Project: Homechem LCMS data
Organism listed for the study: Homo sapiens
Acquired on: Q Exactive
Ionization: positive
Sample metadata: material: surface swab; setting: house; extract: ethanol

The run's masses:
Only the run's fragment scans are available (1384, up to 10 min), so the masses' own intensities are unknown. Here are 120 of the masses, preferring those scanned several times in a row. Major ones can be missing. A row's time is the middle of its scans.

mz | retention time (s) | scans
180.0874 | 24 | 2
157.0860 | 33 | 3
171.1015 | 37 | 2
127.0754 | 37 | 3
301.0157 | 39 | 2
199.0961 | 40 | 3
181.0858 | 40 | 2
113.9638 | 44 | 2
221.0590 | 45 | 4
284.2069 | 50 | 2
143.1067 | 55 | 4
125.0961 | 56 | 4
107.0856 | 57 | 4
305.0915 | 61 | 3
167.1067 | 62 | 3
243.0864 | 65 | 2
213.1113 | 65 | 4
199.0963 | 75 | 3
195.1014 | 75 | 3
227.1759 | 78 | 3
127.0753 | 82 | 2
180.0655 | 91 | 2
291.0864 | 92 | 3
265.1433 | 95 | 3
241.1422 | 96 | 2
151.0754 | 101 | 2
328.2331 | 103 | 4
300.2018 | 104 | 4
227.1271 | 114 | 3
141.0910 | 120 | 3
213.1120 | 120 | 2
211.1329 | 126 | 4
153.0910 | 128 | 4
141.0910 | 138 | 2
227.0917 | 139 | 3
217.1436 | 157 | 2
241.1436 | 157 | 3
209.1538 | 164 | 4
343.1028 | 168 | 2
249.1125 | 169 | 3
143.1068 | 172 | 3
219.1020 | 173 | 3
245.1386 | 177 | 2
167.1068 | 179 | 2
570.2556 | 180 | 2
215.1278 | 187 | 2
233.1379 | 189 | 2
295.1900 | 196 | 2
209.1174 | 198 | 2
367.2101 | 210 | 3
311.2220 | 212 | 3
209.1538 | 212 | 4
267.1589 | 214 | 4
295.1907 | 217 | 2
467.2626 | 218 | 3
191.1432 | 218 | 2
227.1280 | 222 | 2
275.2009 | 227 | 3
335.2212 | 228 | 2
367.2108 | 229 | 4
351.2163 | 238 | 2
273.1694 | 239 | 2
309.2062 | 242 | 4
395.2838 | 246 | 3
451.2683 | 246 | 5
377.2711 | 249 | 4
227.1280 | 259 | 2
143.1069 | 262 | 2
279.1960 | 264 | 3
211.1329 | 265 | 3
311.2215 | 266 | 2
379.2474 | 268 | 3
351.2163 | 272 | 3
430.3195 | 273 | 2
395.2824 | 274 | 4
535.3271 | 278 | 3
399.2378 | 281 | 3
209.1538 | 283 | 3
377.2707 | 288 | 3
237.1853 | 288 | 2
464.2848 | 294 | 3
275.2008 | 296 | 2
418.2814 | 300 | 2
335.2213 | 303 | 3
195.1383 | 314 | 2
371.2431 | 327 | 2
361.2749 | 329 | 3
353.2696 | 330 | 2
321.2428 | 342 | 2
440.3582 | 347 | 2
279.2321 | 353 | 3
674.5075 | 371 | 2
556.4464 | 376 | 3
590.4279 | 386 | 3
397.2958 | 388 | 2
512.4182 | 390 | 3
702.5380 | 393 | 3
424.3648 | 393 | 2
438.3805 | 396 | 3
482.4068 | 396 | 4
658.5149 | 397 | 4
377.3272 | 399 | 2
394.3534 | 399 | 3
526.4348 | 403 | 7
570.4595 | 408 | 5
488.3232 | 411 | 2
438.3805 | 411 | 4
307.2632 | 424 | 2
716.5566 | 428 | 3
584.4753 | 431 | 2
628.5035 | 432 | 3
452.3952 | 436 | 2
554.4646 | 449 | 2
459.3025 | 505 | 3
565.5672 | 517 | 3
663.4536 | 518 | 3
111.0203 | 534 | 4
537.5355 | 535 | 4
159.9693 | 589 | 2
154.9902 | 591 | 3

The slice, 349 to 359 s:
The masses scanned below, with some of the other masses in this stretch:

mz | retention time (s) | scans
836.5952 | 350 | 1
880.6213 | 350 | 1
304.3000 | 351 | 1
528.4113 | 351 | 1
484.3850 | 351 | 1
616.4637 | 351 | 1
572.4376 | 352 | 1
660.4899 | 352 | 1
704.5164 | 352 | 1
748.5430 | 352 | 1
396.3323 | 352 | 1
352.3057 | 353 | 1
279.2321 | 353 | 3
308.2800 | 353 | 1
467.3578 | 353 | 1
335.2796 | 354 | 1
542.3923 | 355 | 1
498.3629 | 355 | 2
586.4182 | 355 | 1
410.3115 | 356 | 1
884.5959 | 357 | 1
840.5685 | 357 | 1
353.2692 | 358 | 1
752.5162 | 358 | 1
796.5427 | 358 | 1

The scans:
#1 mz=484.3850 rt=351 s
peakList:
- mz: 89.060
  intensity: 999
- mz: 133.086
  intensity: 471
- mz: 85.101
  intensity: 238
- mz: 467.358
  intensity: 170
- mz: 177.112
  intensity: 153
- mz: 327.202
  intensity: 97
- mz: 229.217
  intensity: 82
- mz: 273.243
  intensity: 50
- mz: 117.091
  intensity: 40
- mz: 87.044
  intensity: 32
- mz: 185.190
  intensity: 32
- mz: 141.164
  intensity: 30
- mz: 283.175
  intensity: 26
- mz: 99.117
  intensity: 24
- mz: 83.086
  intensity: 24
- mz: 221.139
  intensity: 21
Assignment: [M+NH4]+ of C24H50O8; a weak lead is CCCCCCCCCCOCCOCCOCCOCCOCCOCCOCCO or something close to it. Likely class: Organooxygen compounds.
Peaks:
  467.358: C24H51O8+ (NH3 lost)
  327.202: C14H31O8+ (C10H23N lost)
  229.217: C14H29O2+
  177.112: C8H17O4+
  133.086: C6H13O3+
  117.091: C6H13O2+
  89.060: C4H9O2+
  85.101: C6H13+

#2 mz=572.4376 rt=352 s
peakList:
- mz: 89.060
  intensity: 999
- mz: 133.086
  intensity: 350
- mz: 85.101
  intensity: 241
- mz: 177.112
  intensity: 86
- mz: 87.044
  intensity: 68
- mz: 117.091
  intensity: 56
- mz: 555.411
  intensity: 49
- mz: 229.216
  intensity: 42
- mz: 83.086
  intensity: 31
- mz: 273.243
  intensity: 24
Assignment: [M+NH4]+ of C28H58O10; a weak lead is CCCCCCCCCCOCCOCCOCCOCCOCCOCCOCCOCCOCCO or something close to it. Likely class: Organooxygen compounds.
Peaks:
  555.411: C28H59O10+ (NH3 lost)
  229.216: C14H29O2+
  177.112: C8H17O4+
  133.086: C6H13O3+
  117.091: C6H13O2+
  89.060: C4H9O2+
  87.044: C4H7O2+
  85.101: C6H13+

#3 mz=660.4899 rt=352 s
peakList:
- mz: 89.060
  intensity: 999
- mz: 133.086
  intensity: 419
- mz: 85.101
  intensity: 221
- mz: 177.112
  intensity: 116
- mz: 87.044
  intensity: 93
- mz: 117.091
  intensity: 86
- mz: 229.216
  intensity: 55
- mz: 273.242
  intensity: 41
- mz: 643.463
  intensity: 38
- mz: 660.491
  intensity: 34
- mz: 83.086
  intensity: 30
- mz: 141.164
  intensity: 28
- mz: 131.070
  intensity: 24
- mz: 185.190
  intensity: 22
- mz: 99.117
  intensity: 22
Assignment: [M+NH4]+ of C32H66O12; a weak lead is CCCCCCCCCCOCCOCCOCCOCCOCCOCCOCCOCCOCCOCCOCCO or something close to it. Likely class: Organooxygen compounds.
Peaks:
  660.491: C32H70NO12+ (precursor)
  273.242: C16H33O3+
  229.216: C14H29O2+
  177.112: C8H17O4+
  133.086: C6H13O3+
  117.091: C6H13O2+
  89.060: C4H9O2+
  87.044: C4H7O2+
  85.101: C6H13+

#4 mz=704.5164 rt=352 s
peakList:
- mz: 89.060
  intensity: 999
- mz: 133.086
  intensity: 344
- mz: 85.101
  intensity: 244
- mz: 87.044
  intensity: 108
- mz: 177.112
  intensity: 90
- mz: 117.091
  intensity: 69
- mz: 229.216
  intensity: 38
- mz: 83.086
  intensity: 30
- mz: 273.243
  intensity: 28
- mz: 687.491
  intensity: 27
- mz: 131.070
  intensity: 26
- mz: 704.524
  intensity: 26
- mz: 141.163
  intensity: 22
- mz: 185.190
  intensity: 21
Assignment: [M+NH4]+ of C34H70O13; a weak lead is CCCCCCCCCCOCCOCCOCCOCCOCCOCCOCCOCCOCCOCCOCCOCCO or something close to it.
Peaks:
  704.524: C34H74NO13+ (precursor)
  177.112: C8H17O4+
  133.086: C6H13O3+
  117.091: C6H13O2+
  89.060: C4H9O2+
  87.044: C4H7O2+
  85.101: C6H13+

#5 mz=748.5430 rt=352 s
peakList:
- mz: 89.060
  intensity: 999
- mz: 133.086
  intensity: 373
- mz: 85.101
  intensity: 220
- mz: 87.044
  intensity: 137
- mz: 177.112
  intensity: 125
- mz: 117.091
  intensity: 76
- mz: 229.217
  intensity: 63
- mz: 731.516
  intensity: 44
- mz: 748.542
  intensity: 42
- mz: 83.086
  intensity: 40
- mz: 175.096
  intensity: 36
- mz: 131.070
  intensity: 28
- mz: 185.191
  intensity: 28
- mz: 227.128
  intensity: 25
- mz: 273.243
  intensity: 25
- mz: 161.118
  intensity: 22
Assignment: [M+NH4]+ of C36H74O14; a weak lead is CCCCCCCCCCOCCOCCOCCOCCOCCOCCOCCOCCOCCOCCOCCOCCOCCO or something close to it. Likely class: Organooxygen compounds.
Peaks:
  748.542: C36H78NO14+ (precursor)
  731.516: C36H75O14+ (NH3 lost)
  229.217: C14H29O2+
  177.112: C8H17O4+
  133.086: C6H13O3+
  117.091: C6H13O2+
  89.060: C4H9O2+
  87.044: C4H7O2+
  85.101: C6H13+
  83.086: C6H11+

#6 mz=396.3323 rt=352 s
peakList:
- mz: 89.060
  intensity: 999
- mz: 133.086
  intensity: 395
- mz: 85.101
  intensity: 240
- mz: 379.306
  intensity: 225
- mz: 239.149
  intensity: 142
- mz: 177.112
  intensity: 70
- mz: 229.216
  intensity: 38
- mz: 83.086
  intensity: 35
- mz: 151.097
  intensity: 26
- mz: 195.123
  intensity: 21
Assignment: [M+NH4]+ of C20H42O6; a weak lead is 2-[2-[2-[2-(2-decoxyethoxy)ethoxy]ethoxy]ethoxy]ethanol, CCCCCCCCCCOCCOCCOCCOCCOCCO or something close to it.
Peaks:
  379.306: C20H43O6+ (NH3 lost)
  239.149: C10H23O6+ (C10H23N lost)
  177.112: C8H17O4+
  133.086: C6H13O3+
  89.060: C4H9O2+
  85.101: C6H13+

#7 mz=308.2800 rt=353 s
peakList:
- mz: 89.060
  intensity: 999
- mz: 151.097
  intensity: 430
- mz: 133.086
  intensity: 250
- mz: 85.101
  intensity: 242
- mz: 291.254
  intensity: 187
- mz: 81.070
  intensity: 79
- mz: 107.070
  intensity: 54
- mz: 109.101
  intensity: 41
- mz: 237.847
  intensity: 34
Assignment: [M+NH4]+ of C16H34O4; a weak lead is 2-[2-(2-decoxyethoxy)ethoxy]ethanol, CCCCCCCCCCOCCOCCOCCO or something close to it. Likely class: Organooxygen compounds.
Peaks:
  151.097: C6H15O4+ (C10H23N lost)
  109.101: C8H13+
  107.070: C4H11O3+
  85.101: C6H13+
  81.070: C6H9+

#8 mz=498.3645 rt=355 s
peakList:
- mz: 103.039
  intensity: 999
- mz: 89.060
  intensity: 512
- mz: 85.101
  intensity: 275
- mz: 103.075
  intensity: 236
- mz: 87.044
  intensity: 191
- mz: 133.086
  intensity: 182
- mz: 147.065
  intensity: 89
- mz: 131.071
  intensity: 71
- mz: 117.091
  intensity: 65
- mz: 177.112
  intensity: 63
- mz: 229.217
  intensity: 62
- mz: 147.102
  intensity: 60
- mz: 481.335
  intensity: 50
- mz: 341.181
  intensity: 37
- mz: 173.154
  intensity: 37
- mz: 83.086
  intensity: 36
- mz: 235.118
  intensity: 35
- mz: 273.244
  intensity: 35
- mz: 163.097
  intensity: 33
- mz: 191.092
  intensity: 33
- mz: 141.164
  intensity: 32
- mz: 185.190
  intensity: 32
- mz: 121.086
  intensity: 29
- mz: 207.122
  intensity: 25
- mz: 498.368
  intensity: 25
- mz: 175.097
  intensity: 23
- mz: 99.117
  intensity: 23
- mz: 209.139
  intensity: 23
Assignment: [M+NH4]+ of C24H48O9; a weak lead is CCCCCCCCCCOCCOCCOCCOCCOCCOCCOCC(=O)O or something close to it.
Peaks:
  498.368: C24H52NO9+ (precursor)
  229.217: C14H29O2+
  177.112: C8H17O4+
  147.102: C7H15O3+
  147.065: C6H11O4+
  133.086: C6H13O3+
  131.071: C6H11O3+
  117.091: C6H13O2+
  103.075: C5H11O2+
  103.039: C4H7O3+
  89.060: C4H9O2+
  87.044: C4H7O2+
  85.101: C6H13+

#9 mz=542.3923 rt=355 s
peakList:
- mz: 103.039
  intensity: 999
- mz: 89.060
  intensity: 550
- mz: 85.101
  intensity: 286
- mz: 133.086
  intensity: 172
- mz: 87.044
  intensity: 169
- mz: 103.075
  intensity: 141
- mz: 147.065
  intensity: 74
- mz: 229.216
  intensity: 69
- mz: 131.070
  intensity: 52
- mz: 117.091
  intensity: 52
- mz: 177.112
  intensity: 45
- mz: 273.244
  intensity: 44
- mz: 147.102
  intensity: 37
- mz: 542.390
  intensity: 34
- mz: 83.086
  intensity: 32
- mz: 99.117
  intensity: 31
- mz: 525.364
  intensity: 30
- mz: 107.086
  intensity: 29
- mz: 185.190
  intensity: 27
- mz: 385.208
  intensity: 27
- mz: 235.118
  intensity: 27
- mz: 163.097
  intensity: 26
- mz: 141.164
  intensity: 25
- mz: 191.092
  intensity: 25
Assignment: [M+NH4]+ of C26H52O10; a weak lead is CCCCCCCCCCOCCOCCOCCOCCOCCOCCOCCOCC(=O)O or something close to it.
Peaks:
  542.390: C26H56NO10+ (precursor)
  273.244: C16H33O3+
  229.216: C14H29O2+
  177.112: C8H17O4+
  147.065: C6H11O4+
  133.086: C6H13O3+
  131.070: C6H11O3+
  117.091: C6H13O2+
  103.075: C5H11O2+
  103.039: C4H7O3+
  89.060: C4H9O2+
  87.044: C4H7O2+
  85.101: C6H13+

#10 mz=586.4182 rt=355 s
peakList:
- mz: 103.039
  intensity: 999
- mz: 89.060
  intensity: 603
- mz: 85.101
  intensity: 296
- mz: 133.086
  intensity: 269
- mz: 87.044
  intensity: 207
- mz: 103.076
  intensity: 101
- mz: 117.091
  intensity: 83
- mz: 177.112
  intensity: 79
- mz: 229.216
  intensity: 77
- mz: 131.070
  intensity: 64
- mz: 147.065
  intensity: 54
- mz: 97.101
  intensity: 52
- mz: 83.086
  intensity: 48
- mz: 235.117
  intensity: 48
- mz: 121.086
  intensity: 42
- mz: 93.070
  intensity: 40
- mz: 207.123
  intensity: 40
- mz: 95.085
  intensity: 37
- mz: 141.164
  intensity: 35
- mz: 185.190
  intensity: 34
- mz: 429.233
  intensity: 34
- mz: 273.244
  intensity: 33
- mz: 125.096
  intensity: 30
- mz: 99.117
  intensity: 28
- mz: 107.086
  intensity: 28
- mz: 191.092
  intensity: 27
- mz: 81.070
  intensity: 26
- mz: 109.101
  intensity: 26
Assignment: [M+NH4]+ of C28H56O11; a weak lead is CCCCCCCCCCOCCOCCOCCOCCOCCOCCOCCOCCOCC(=O)O or something close to it.
Peaks:
  235.117: C10H19O6+
  229.216: C14H29O2+
  207.123: C9H19O5+
  177.112: C8H17O4+
  147.065: C6H11O4+
  133.086: C6H13O3+
  131.070: C6H11O3+
  121.086: C5H13O3+
  117.091: C6H13O2+
  103.076: C5H11O2+
  103.039: C4H7O3+
  97.101: C7H13+
  93.070: C7H9+
  89.060: C4H9O2+
  87.044: C4H7O2+
  85.101: C6H13+
  83.086: C6H11+

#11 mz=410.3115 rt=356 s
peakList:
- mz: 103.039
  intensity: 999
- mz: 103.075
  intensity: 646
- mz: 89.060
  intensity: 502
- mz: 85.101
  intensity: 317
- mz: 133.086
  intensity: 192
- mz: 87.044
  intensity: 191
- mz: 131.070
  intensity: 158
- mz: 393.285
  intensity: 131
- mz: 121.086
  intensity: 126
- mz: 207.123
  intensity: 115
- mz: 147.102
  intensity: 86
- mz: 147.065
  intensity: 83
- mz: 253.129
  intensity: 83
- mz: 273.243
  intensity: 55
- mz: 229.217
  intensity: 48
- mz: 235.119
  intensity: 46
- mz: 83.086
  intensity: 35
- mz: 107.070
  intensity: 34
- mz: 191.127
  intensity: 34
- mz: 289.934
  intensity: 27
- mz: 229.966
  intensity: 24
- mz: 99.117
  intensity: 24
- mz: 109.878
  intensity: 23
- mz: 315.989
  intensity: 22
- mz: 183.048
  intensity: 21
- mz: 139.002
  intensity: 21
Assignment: [M+NH4]+ of C20H40O7; a weak lead is 2-[2-[2-[2-(2-decoxyethoxy)ethoxy]ethoxy]ethoxy]acetic acid, CCCCCCCCCCOCCOCCOCCOCCOCC(=O)O or something close to it. Likely class: Carboxylic acids and derivatives.
Peaks:
  393.285: C20H41O7+ (NH3 lost)
  273.243: C16H33O3+ (C4H11NO4 lost)
  253.129: C10H21O7+ (C10H23N lost)
  229.217: C14H29O2+ (C6H15NO5 lost)
  207.123: C9H19O5+
  147.102: C7H15O3+
  147.065: C6H11O4+
  133.086: C6H13O3+
  131.070: C6H11O3+
  121.086: C5H13O3+
  103.075: C5H11O2+
  103.039: C4H7O3+
  89.060: C4H9O2+
  87.044: C4H7O2+
  85.101: C6H13+

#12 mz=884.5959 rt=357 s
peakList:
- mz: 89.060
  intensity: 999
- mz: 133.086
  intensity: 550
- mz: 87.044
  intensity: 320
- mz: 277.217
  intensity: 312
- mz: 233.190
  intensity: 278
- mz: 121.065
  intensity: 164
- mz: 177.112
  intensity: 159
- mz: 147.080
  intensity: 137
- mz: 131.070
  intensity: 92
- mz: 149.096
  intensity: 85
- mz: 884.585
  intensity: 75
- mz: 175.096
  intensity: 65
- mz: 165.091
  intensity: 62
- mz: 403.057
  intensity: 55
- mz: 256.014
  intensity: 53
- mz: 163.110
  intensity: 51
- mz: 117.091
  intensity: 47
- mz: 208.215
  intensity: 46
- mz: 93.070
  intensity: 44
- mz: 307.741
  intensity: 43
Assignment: [M+NH4]+ of C44H82O16; best candidate, uncertain: CC(C)(C)CC(C)(C)c1ccc(OCCOCCOCCOCCOCCOCCOCCOCCOCCOCCOCCOCCOCCOCCOCCO)cc1.
Peaks:
  884.585: C44H86NO16+ (precursor)
  277.217: C18H29O2+
  233.190: C16H25O+
  177.112: C8H17O4+
  175.096: C8H15O4+
  165.091: C10H13O2+
  149.096: C10H13O+
  147.080: C10H11O+
  133.086: C6H13O3+
  131.070: C6H11O3+
  121.065: C8H9O+
  117.091: C6H13O2+
  93.070: C7H9+
  89.060: C4H9O2+
  87.044: C4H7O2+
Chance of each structure for C44H82O16 [M+NH4]+:
  CC(C)(C)CC(C)(C)c1ccc(OCCOCCOCCOCCOCCOCCOCCOCCOCCOCCOCCOCCOCCOCCOCCO)cc1, p=55%
  other, p=45%

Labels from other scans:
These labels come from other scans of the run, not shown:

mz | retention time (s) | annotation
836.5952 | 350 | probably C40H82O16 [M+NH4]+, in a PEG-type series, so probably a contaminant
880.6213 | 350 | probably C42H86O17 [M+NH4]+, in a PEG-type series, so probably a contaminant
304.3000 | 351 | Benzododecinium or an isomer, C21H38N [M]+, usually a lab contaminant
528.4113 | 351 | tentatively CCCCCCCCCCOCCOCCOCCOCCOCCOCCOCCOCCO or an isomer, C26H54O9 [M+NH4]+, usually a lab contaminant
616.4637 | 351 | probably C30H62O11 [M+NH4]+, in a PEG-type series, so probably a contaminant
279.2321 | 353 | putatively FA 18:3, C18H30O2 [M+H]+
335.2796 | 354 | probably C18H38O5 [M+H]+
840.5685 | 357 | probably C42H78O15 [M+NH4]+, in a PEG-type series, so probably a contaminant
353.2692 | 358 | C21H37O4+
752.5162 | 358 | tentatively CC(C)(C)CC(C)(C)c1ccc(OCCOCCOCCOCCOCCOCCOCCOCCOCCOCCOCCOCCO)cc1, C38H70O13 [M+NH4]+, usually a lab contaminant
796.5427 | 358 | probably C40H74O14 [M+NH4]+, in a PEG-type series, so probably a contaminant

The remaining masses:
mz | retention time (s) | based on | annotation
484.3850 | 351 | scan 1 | tentatively CCCCCCCCCCOCCOCCOCCOCCOCCOCCOCCO or an isomer, C24H50O8 [M+NH4]+, usually a lab contaminant
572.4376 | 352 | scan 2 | tentatively CCCCCCCCCCOCCOCCOCCOCCOCCOCCOCCOCCOCCO or an isomer, C28H58O10 [M+NH4]+, usually a lab contaminant
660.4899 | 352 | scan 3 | tentatively CCCCCCCCCCOCCOCCOCCOCCOCCOCCOCCOCCOCCOCCOCCO or an isomer, C32H66O12 [M+NH4]+, usually a lab contaminant
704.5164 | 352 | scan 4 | tentatively CCCCCCCCCCOCCOCCOCCOCCOCCOCCOCCOCCOCCOCCOCCOCCO or an isomer, C34H70O13 [M+NH4]+, usually a lab contaminant
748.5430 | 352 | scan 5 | tentatively CCCCCCCCCCOCCOCCOCCOCCOCCOCCOCCOCCOCCOCCOCCOCCOCCO or an isomer, C36H74O14 [M+NH4]+, usually a lab contaminant
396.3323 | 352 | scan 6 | tentatively 2-[2-[2-[2-(2-decoxyethoxy)ethoxy]ethoxy]ethoxy]ethanol or an isomer, C20H42O6 [M+NH4]+, usually a lab contaminant
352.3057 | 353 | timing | probably [M+NH4]+ of the molecule that gives 335.2796 (C18H38O5)
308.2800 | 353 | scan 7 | tentatively 2-[2-(2-decoxyethoxy)ethoxy]ethanol or an isomer, C16H34O4 [M+NH4]+, usually a lab contaminant
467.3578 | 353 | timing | probably [M+H]+ of the molecule that gives 484.3850 (tentatively CCCCCCCCCCOCCOCCOCCOCCOCCOCCOCCO or an isomer), usually a lab contaminant
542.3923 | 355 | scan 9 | tentatively CCCCCCCCCCOCCOCCOCCOCCOCCOCCOCCOCC(=O)O or an isomer, C26H52O10 [M+NH4]+, usually a lab contaminant
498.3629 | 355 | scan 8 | tentatively CCCCCCCCCCOCCOCCOCCOCCOCCOCCOCC(=O)O or an isomer, C24H48O9 [M+NH4]+, usually a lab contaminant
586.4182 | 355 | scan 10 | tentatively CCCCCCCCCCOCCOCCOCCOCCOCCOCCOCCOCCOCC(=O)O or an isomer, C28H56O11 [M+NH4]+, usually a lab contaminant
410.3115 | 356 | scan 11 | tentatively 2-[2-[2-[2-(2-decoxyethoxy)ethoxy]ethoxy]ethoxy]acetic acid or an isomer, C20H40O7 [M+NH4]+, usually a lab contaminant
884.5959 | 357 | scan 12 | tentatively CC(C)(C)CC(C)(C)c1ccc(OCCOCCOCCOCCOCCOCCOCCOCCOCCOCCOCCOCCOCCOCCOCCO)cc1, C44H82O16 [M+NH4]+, usually a lab contaminant

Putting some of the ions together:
- At 351 s, 2 masses probably come from one molecule, tentatively CCCCCCCCCCOCCOCCOCCOCCOCCOCCOCCO or an isomer (C24H50O8), usually a lab contaminant: 484.3850 [M+NH4]+ and 467.3578 [M+H]+.
- At 354 s, 2 masses probably come from one molecule, C18H38O5: 335.2796 [M+H]+ and 352.3057 [M+NH4]+.